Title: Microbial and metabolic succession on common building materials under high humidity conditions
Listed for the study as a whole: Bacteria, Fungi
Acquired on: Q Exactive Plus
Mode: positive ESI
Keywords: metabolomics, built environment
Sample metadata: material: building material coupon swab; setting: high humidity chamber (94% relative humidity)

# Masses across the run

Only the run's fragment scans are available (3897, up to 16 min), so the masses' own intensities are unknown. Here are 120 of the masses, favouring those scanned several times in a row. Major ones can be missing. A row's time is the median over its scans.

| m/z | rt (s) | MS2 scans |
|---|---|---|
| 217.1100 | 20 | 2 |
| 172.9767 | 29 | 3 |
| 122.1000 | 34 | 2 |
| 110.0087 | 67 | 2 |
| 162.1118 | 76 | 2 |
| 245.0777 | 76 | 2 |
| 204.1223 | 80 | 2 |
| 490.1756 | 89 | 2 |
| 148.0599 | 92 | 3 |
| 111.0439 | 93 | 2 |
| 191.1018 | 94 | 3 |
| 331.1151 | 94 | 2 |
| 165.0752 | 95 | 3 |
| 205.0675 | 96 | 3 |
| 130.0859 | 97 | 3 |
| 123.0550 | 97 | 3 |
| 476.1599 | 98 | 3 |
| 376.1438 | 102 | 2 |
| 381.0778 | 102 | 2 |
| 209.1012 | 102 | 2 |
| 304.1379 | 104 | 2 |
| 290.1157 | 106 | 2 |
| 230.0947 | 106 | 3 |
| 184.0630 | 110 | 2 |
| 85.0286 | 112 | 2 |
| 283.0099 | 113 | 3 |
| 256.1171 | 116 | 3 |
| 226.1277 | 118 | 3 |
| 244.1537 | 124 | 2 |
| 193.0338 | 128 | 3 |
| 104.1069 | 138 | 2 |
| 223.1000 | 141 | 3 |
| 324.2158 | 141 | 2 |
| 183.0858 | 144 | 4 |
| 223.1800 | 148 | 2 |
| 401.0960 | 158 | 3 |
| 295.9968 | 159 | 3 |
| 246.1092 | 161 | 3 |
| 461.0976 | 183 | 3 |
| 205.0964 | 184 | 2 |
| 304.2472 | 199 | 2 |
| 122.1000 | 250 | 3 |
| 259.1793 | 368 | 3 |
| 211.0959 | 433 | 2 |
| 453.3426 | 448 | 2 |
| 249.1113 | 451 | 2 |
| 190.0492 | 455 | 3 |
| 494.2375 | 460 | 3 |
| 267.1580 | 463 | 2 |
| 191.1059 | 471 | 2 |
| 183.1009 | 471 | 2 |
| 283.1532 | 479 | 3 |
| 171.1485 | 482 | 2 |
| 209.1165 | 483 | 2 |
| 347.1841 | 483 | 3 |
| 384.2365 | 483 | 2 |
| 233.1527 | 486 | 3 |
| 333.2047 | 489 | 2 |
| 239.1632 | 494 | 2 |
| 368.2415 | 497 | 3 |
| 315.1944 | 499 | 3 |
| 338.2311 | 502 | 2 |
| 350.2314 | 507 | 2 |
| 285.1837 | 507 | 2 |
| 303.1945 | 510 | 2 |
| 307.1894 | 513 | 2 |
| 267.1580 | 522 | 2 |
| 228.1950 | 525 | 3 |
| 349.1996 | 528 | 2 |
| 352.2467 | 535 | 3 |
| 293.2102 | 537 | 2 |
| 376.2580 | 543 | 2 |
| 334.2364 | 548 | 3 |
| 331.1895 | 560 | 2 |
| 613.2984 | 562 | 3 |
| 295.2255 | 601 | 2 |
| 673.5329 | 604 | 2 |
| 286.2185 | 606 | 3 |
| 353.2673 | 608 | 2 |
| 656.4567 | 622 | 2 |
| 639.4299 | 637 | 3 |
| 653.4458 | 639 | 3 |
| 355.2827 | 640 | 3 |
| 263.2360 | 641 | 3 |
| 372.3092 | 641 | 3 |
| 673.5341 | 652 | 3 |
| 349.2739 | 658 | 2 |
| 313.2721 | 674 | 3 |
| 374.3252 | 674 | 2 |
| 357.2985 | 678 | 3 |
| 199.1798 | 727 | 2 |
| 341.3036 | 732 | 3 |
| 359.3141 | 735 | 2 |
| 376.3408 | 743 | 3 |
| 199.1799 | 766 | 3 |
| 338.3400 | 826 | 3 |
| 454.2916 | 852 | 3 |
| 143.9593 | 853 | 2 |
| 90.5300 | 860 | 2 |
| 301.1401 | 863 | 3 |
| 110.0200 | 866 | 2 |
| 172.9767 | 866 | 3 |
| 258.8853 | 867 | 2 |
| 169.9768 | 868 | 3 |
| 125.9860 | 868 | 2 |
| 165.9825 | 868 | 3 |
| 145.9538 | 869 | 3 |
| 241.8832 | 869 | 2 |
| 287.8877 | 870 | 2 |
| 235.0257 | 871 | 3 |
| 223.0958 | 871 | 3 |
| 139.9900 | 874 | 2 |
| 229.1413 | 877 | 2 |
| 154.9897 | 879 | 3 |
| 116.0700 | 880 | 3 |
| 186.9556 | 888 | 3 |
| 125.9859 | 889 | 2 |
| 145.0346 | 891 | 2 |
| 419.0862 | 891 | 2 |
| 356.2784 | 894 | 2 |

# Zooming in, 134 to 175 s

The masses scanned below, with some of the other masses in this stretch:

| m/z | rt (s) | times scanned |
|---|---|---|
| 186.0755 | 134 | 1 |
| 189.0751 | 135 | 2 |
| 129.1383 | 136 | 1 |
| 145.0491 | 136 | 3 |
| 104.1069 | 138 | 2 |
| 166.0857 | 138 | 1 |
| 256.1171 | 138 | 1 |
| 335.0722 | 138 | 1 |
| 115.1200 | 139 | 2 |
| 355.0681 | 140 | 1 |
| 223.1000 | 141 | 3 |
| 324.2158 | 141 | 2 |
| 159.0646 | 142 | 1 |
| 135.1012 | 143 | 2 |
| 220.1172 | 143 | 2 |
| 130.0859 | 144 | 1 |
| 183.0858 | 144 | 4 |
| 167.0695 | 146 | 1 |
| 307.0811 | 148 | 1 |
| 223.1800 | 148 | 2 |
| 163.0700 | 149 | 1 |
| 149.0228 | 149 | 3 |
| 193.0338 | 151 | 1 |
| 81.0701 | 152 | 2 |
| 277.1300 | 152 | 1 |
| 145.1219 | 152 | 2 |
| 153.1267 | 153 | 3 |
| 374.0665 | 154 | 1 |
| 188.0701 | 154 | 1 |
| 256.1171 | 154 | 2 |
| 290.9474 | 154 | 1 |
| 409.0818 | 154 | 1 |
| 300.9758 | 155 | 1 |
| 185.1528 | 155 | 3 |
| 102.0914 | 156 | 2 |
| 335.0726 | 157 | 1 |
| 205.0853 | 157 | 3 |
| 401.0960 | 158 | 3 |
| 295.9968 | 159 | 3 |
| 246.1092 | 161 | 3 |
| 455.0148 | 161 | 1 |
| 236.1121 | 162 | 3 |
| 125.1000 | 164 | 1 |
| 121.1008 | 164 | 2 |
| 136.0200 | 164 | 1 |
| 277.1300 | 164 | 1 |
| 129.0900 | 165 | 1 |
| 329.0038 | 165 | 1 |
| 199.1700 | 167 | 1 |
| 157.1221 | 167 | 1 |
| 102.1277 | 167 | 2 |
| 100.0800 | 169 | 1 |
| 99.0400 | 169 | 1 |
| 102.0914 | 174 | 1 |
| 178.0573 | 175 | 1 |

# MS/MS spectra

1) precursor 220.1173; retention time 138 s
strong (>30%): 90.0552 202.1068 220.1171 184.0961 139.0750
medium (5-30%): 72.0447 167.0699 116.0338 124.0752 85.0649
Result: The ion is C9H18NO5+. (p = 1.00).
Peak assignments:
72.0447 C3H6NO+
85.0649 C5H9O+
90.0552 C3H8NO2+
116.0338 C4H6NO3+
124.0752 C7H10NO+
139.0750 C8H11O2+
167.0699 C9H11O3+
184.0961 C9H14NO3+
202.1068 C9H16NO4+
220.1171 C9H18NO5+ (precursor)

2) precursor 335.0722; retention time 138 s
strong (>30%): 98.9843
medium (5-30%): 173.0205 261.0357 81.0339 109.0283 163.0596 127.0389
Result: Likely formula C9H19O11P ([M+H]+, ion C9H20O11P+). (p = 0.99).
Peak assignments:
81.0339 C5H5O+
98.9843 H4O4P+
109.0283 C6H5O2+
127.0389 C6H7O3+
163.0596 C6H11O5+
173.0205 C3H10O6P+
261.0357 C6H14O9P+
Ranked candidates for C9H19O11P [M+H]+:
Glycerylphosphoinositol, O=P(O)(OCC(O)CO)OC1C(O)C(O)C(O)C(O)C1O 0.39
O=P(O)(OCC(O)CO)OC1OC(CO)C(O)C(O)C1O 0.04
O=P(O)(OC(CO)CO)OC1C(O)C(O)C(O)C(O)C1O (in silico) 0.03
not listed 0.54

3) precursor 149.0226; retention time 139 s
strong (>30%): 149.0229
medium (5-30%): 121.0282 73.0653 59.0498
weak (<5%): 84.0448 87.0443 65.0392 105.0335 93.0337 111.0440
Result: The ion is C8H5O3+.

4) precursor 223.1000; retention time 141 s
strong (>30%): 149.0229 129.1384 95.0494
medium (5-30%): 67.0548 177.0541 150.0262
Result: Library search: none. Formula: undetermined. Fragments with one fitting formula: 67.0548 C5H7+.

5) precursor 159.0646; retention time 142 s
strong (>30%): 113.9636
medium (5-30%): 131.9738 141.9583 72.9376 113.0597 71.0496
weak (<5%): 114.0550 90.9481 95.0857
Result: Reads as inorganic or metal-containing ion. (p = 0.80)

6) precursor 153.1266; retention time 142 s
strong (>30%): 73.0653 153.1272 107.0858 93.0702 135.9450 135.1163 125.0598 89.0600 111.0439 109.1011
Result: Best ion formula, uncertain: C10H17O+. (p = 0.90).
Peak assignments:
73.0653 C4H9O+
93.0702 C7H9+
107.0858 C8H11+
109.1011 C8H13+
135.1163 C10H15+
153.1272 C10H17O+ (precursor)

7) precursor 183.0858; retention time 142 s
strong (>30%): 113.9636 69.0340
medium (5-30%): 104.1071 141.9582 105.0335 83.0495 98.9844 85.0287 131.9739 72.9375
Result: The ion is C6H15O6+. Some main peaks are unassigned, so the spectrum may be mixed.

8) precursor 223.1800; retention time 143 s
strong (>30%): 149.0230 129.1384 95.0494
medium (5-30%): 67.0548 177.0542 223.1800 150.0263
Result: The ion is C13H23N2O+. This scan alone may not settle the call. Some main peaks are unassigned, so the spectrum may be mixed.

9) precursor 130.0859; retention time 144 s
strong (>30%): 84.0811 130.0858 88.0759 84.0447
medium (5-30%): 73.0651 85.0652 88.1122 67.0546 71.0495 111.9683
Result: Likely formula C6H11NO2 ([M+H]+, ion C6H12NO2+). (p = 0.81).
Peak assignments:
67.0546 C5H7+
71.0495 C4H7O+
73.0651 C4H9O+
84.0447 C4H6NO+
84.0811 C5H10N+
85.0652 C5H9O+
88.0759 C4H10NO+
130.0858 C6H12NO2+ (precursor)
Ranked candidates for C6H11NO2 [M+H]+:
2-iminohexanoic acid, CCCCC(=N)C(=O)O 0.06
vigabatrin, C=CC(N)CCC(=O)O 0.06
2-imino-3-methylpentanoic acid, CCC(C)C(=N)C(=O)O 0.05
not listed 0.83

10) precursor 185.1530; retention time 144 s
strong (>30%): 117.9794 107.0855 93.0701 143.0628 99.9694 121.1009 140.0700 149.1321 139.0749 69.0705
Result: Likely formula C11H20O2 ([M+H]+, ion C11H21O2+).

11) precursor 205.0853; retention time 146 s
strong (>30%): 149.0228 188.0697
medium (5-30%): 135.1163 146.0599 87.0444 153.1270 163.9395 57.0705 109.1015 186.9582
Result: The ion is C12H13O3+. This scan alone may not settle the call. (p = 0.95).
Peak assignments:
57.0705 C4H9+
87.0444 C4H7O2+
149.0228 C8H5O3+
Ranked candidates for C12H14O4 [M+H-H2O]+:
Monobutyl phthalate, CCCCOC(=O)c1ccccc1C(=O)O 0.09
Diethyl phthalate, CCOC(=O)c1ccccc1C(=O)OCC 0.06
not listed 0.85

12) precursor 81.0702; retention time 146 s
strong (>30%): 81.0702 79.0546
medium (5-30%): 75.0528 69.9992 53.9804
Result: Best ion formula, uncertain: C6H9+.

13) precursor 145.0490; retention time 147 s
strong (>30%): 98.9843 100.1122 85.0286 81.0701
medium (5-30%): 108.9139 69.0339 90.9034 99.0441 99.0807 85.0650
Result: The ion is C6H9O4+. This scan alone may not settle the call. Some main peaks are unassigned, so the spectrum may be mixed.

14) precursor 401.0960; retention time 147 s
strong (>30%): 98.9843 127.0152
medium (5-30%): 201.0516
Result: Best ion formula, uncertain: C10H27O12P2+. (p = 0.81).
Peak assignments:
98.9843 H4O4P+
127.0152 C2H8O4P+
201.0516 C5H14O6P+

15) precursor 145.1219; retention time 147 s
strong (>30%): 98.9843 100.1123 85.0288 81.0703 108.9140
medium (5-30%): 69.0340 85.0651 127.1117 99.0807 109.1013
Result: Likely formula C8H16O2 ([M+H]+, ion C8H17O2+). Some main peaks are unassigned, so the spectrum may be mixed.

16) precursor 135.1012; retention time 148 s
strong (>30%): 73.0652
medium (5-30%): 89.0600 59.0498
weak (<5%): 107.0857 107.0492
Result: The ion is C6H15O3+. (p = 1.00).
Peak assignments:
59.0498 C3H7O+
73.0652 C4H9O+
89.0600 C4H9O2+

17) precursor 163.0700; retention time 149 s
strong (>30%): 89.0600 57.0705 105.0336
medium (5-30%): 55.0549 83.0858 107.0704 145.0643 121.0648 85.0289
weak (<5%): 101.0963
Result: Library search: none. Formula: undetermined. Fragments with one fitting formula: 107.0704 C4H11O3+, 89.0600 C4H9O2+, 85.0289 C4H5O2+. Possible markers: 89.0600 (polyethylene glycol unit).

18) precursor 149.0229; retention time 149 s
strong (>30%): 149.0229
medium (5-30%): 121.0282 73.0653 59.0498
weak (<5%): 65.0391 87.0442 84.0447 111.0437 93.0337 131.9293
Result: The ion is C8H5O3+.

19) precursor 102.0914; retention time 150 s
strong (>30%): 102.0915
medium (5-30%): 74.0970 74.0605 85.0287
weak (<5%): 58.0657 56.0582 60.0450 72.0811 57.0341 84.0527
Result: The ion is C5H12NO+. (p = 1.00). Class: Carboxylic acids and derivatives.
Peak assignments:
57.0341 C3H5O+
58.0657 C3H8N+
60.0450 C2H6NO+
72.0811 C4H10N+
74.0605 C3H8NO+
74.0970 C4H12N+
102.0915 C5H12NO+ (precursor)

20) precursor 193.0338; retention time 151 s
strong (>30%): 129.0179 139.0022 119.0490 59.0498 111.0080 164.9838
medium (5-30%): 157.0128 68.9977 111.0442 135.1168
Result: Likely Citric acid, O=C(O)CC(O)(CC(=O)O)C(=O)O (C6H8O7, [M+H]+). (p = 0.70).
Peak assignments:
59.0498 C3H7O+
68.9977 C3HO2+
111.0080 C5H3O3+
129.0179 C5H5O4+
157.0128 C6H5O5+
Ranked candidates for C6H8O7 [M+H]+:
Citric acid, O=C(O)CC(O)(CC(=O)O)C(=O)O 0.70
2-(dioxiran-3-ylmethyl)-2-hydroxybutanedioic acid, O=C(O)CC(O)(CC1OO1)C(=O)O 0.08
2-[(3R)-3,5,5-trihydroxy-2-oxooxolan-3-yl]acetic acid, O=C(O)CC1(O)CC(O)(O)OC1=O 0.07
2-(1-hydroperoxyethenyl)-2-hydroxybutanedioic acid, C=C(OO)C(O)(CC(=O)O)C(=O)O 0.04
not listed 0.11

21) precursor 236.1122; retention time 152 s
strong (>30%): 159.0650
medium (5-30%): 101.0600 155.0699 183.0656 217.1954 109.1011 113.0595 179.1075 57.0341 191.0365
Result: The ion is C9H18NO6+. (p = 0.98).
Peak assignments:
57.0341 C3H5O+
101.0600 C5H9O2+
109.1011 C8H13+
113.0595 C6H9O2+
155.0699 C8H11O3+
159.0650 C7H11O4+
183.0656 C9H11O4+
Ranked candidates for C9H14O6 [M+NH4]+:
triacetin, CC(=O)OCC(COC(C)=O)OC(C)=O 0.29
not listed 0.71

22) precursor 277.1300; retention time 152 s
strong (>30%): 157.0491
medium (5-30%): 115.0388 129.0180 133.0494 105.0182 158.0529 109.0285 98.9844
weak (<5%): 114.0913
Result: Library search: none. Candidate ion formulas, none certain: C11H22N2O4P+ 0.09. Fragments with one fitting formula: 115.0388 C5H7O3+, 105.0182 C3H5O4+.

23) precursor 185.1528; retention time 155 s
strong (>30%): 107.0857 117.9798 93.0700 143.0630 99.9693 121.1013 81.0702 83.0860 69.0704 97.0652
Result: Likely formula C11H20O2 ([M+H]+, ion C11H21O2+). (p = 0.94).
Peak assignments:
69.0704 C5H9+
81.0702 C6H9+
83.0860 C6H11+
93.0700 C7H9+
97.0652 C6H9O+
107.0857 C8H11+
121.1013 C9H13+

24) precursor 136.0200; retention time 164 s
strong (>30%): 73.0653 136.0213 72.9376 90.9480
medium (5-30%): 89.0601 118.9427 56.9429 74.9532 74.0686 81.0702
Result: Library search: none. Formula: undetermined.

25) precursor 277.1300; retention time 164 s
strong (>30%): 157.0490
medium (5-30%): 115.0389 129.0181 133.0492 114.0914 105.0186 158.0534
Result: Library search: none. Formula: undetermined. Fragments with one fitting formula: 115.0389 C5H7O3+, 114.0914 C6H12NO+, 105.0186 C3H5O4+.

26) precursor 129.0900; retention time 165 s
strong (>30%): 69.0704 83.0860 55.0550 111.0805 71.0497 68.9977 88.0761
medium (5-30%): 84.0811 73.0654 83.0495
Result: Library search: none. Formula: undetermined. Losses from the precursor: H2O to 111.0805, CH2O2 to 83.0860, C2H6O to 83.0495, C2H4O2 to 69.0704. Fragments with one fitting formula: 111.0805 C7H11O+, 88.0761 C4H10NO+, 84.0811 C5H10N+, 83.0860 C6H11+, 83.0495 C5H7O+, 73.0654 C4H9O+, 71.0497 C4H7O+, 69.0704 C5H9+, 55.0550 C4H7+. Possible markers: 84.0811 (lysine or pipecolate immonium).

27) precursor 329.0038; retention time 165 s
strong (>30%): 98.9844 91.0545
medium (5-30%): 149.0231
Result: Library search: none. Candidate ion formulas, none certain: C12H10O9P+ 0.65. If C12H10O9P+: assigned product ions: 149.0231 C8H5O3+, 98.9844 H4O4P+, 91.0545 C7H7+.

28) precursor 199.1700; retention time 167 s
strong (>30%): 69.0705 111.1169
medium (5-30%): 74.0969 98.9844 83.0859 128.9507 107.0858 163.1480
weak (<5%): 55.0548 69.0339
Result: Likely formula C12H22O2 ([M+H]+, ion C12H23O2+). (p = 0.89).
Peak assignments:
55.0548 C4H7+
69.0339 C4H5O+
69.0705 C5H9+
83.0859 C6H11+
107.0858 C8H11+
111.1169 C8H15+
163.1480 C12H19+

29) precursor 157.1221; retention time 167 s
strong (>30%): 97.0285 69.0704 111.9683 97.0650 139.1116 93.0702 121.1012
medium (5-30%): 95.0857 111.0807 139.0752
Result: Likely formula C9H16O2 ([M+H]+, ion C9H17O2+). (p = 0.94).
Peak assignments:
69.0704 C5H9+
93.0702 C7H9+
95.0857 C7H11+
97.0650 C6H9O+
111.0807 C7H11O+
121.1012 C9H13+
139.1116 C9H15O+
Ranked candidates for C9H16O2 [M+H]+:
Delta-nonalactone, CCCCC1CCCC(=O)O1 0.11
Hept-trans-2-en-1-yl acetate, CCCCC=CCOC(C)=O 0.07
Allyl hexanoate, C=CCOC(=O)CCCCC 0.07
hex-2-en-1-yl propanoate, CCCC=CCOC(=O)CC 0.04
not listed 0.71

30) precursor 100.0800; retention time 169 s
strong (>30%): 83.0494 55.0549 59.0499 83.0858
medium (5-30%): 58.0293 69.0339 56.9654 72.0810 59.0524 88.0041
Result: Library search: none. Formula: undetermined.

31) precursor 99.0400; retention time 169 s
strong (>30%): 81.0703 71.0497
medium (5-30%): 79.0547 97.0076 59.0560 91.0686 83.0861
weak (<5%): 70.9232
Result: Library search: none. Formula: undetermined.

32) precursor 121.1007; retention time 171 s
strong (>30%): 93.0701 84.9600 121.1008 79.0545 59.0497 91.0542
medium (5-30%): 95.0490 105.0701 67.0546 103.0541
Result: The ion is C9H13+. This scan alone may not settle the call. (p = 0.98).
Peak assignments:
67.0546 C5H7+
79.0545 C6H7+
91.0542 C7H7+
93.0701 C7H9+
105.0701 C8H9+
121.1008 C9H13+ (precursor)

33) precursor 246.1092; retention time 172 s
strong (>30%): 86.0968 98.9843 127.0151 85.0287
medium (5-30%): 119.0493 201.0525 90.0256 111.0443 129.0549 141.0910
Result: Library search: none. Candidate ion formulas, none certain: C7H21NO6P+ 0.53; C12H17NNaO3+ 0.09. If C7H21NO6P+: assigned product ions: 201.0525 C5H14O6P+, 129.0549 C6H9O3+, 127.0151 C2H8O4P+, 111.0443 C6H7O2+, 98.9843 H4O4P+, 86.0968 C5H12N+, 85.0287 C4H5O2+. Losses from the precursor: C2H7N to 201.0525.

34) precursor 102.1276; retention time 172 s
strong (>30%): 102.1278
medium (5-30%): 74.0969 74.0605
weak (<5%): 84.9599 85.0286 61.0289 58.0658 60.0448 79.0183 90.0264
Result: The ion is C6H16N+. This scan alone may not settle the call.

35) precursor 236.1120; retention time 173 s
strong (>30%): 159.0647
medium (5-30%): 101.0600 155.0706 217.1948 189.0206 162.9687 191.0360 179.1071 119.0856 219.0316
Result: The ion is C9H18NO6+. (p = 0.97).
Peak assignments:
101.0600 C5H9O2+
155.0706 C8H11O3+
159.0647 C7H11O4+
Ranked candidates for C9H14O6 [M+NH4]+:
triacetin, CC(=O)OCC(COC(C)=O)OC(C)=O 0.39
dimethyl 3-acetyloxypentanedioate, COC(=O)CC(CC(=O)OC)OC(C)=O 0.04
not listed 0.57

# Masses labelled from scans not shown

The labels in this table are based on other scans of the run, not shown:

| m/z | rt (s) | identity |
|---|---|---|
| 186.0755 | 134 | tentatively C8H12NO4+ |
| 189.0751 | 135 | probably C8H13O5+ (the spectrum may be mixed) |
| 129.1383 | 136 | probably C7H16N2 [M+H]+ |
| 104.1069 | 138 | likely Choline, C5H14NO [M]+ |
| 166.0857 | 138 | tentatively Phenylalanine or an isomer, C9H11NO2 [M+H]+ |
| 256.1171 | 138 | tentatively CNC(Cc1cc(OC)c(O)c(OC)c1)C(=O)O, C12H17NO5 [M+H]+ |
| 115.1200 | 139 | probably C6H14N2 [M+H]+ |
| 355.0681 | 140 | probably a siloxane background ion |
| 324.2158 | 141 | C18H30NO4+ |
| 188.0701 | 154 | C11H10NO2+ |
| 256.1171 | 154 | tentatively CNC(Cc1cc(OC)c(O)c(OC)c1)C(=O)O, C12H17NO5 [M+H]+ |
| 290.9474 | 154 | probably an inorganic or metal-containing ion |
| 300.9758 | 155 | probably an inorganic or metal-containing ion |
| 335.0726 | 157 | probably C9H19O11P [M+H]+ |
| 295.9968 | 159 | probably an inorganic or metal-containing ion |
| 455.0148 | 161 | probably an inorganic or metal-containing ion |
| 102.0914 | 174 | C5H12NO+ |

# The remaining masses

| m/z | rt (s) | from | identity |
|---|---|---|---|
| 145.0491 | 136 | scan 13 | probably C6H9O4+ (the spectrum may be mixed) |
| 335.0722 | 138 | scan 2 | probably C9H19O11P [M+H]+ |
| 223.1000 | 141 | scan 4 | not assigned |
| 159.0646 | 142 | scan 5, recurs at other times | probably an inorganic or metal-containing ion (perhaps background, or a peak's tail) |
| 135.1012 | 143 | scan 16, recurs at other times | C6H15O3+ (perhaps background, or a peak's tail) |
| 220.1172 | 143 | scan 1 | C9H18NO5+ |
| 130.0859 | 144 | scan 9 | probably C6H11NO2 [M+H]+ |
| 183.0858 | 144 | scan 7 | probably C6H15O6+ (the spectrum may be mixed) |
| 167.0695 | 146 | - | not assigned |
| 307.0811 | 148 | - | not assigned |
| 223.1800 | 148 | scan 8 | probably C13H23N2O+ (the spectrum may be mixed) |
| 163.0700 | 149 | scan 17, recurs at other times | not assigned (perhaps background, or a peak's tail) |
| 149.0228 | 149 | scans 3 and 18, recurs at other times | probably C8H5O3+ (perhaps background, or a peak's tail) |
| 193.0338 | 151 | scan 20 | likely Citric acid, C6H8O7 [M+H]+ |
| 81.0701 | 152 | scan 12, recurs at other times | tentatively C6H9+ (perhaps background, or a peak's tail) |
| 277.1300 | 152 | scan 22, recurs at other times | not assigned (perhaps background, or a peak's tail) |
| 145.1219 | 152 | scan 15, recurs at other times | probably C8H16O2 [M+H]+ (the spectrum may be mixed) (perhaps background, or a peak's tail) |
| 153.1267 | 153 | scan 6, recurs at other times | tentatively C10H17O+ (perhaps background, or a peak's tail) |
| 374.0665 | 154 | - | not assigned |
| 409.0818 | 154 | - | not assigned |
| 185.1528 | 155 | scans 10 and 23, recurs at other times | probably C11H20O2 [M+H]+ (perhaps background, or a peak's tail) |
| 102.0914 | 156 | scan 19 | C5H12NO+ |
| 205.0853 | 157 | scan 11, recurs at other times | probably C12H13O3+ (perhaps background, or a peak's tail) |
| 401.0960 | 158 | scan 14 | tentatively C10H27O12P2+ |
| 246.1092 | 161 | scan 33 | not assigned |
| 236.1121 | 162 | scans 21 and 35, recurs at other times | C9H18NO6+ (perhaps background, or a peak's tail) |
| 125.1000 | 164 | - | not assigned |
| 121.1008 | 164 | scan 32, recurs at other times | probably C9H13+ (perhaps background, or a peak's tail) |
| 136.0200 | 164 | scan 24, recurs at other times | not assigned (perhaps background, or a peak's tail) |
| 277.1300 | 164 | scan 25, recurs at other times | not assigned (perhaps background, or a peak's tail) |
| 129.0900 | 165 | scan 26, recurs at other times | not assigned (perhaps background, or a peak's tail) |
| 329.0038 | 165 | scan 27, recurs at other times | not assigned (perhaps background, or a peak's tail) |
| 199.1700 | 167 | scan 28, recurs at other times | probably C12H22O2 [M+H]+ (perhaps background, or a peak's tail) |
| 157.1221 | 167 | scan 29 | probably C9H16O2 [M+H]+ |
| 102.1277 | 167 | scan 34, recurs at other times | probably C6H16N+ (perhaps background, or a peak's tail) |
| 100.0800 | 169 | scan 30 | not assigned |
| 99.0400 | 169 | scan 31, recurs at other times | not assigned (perhaps background, or a peak's tail) |
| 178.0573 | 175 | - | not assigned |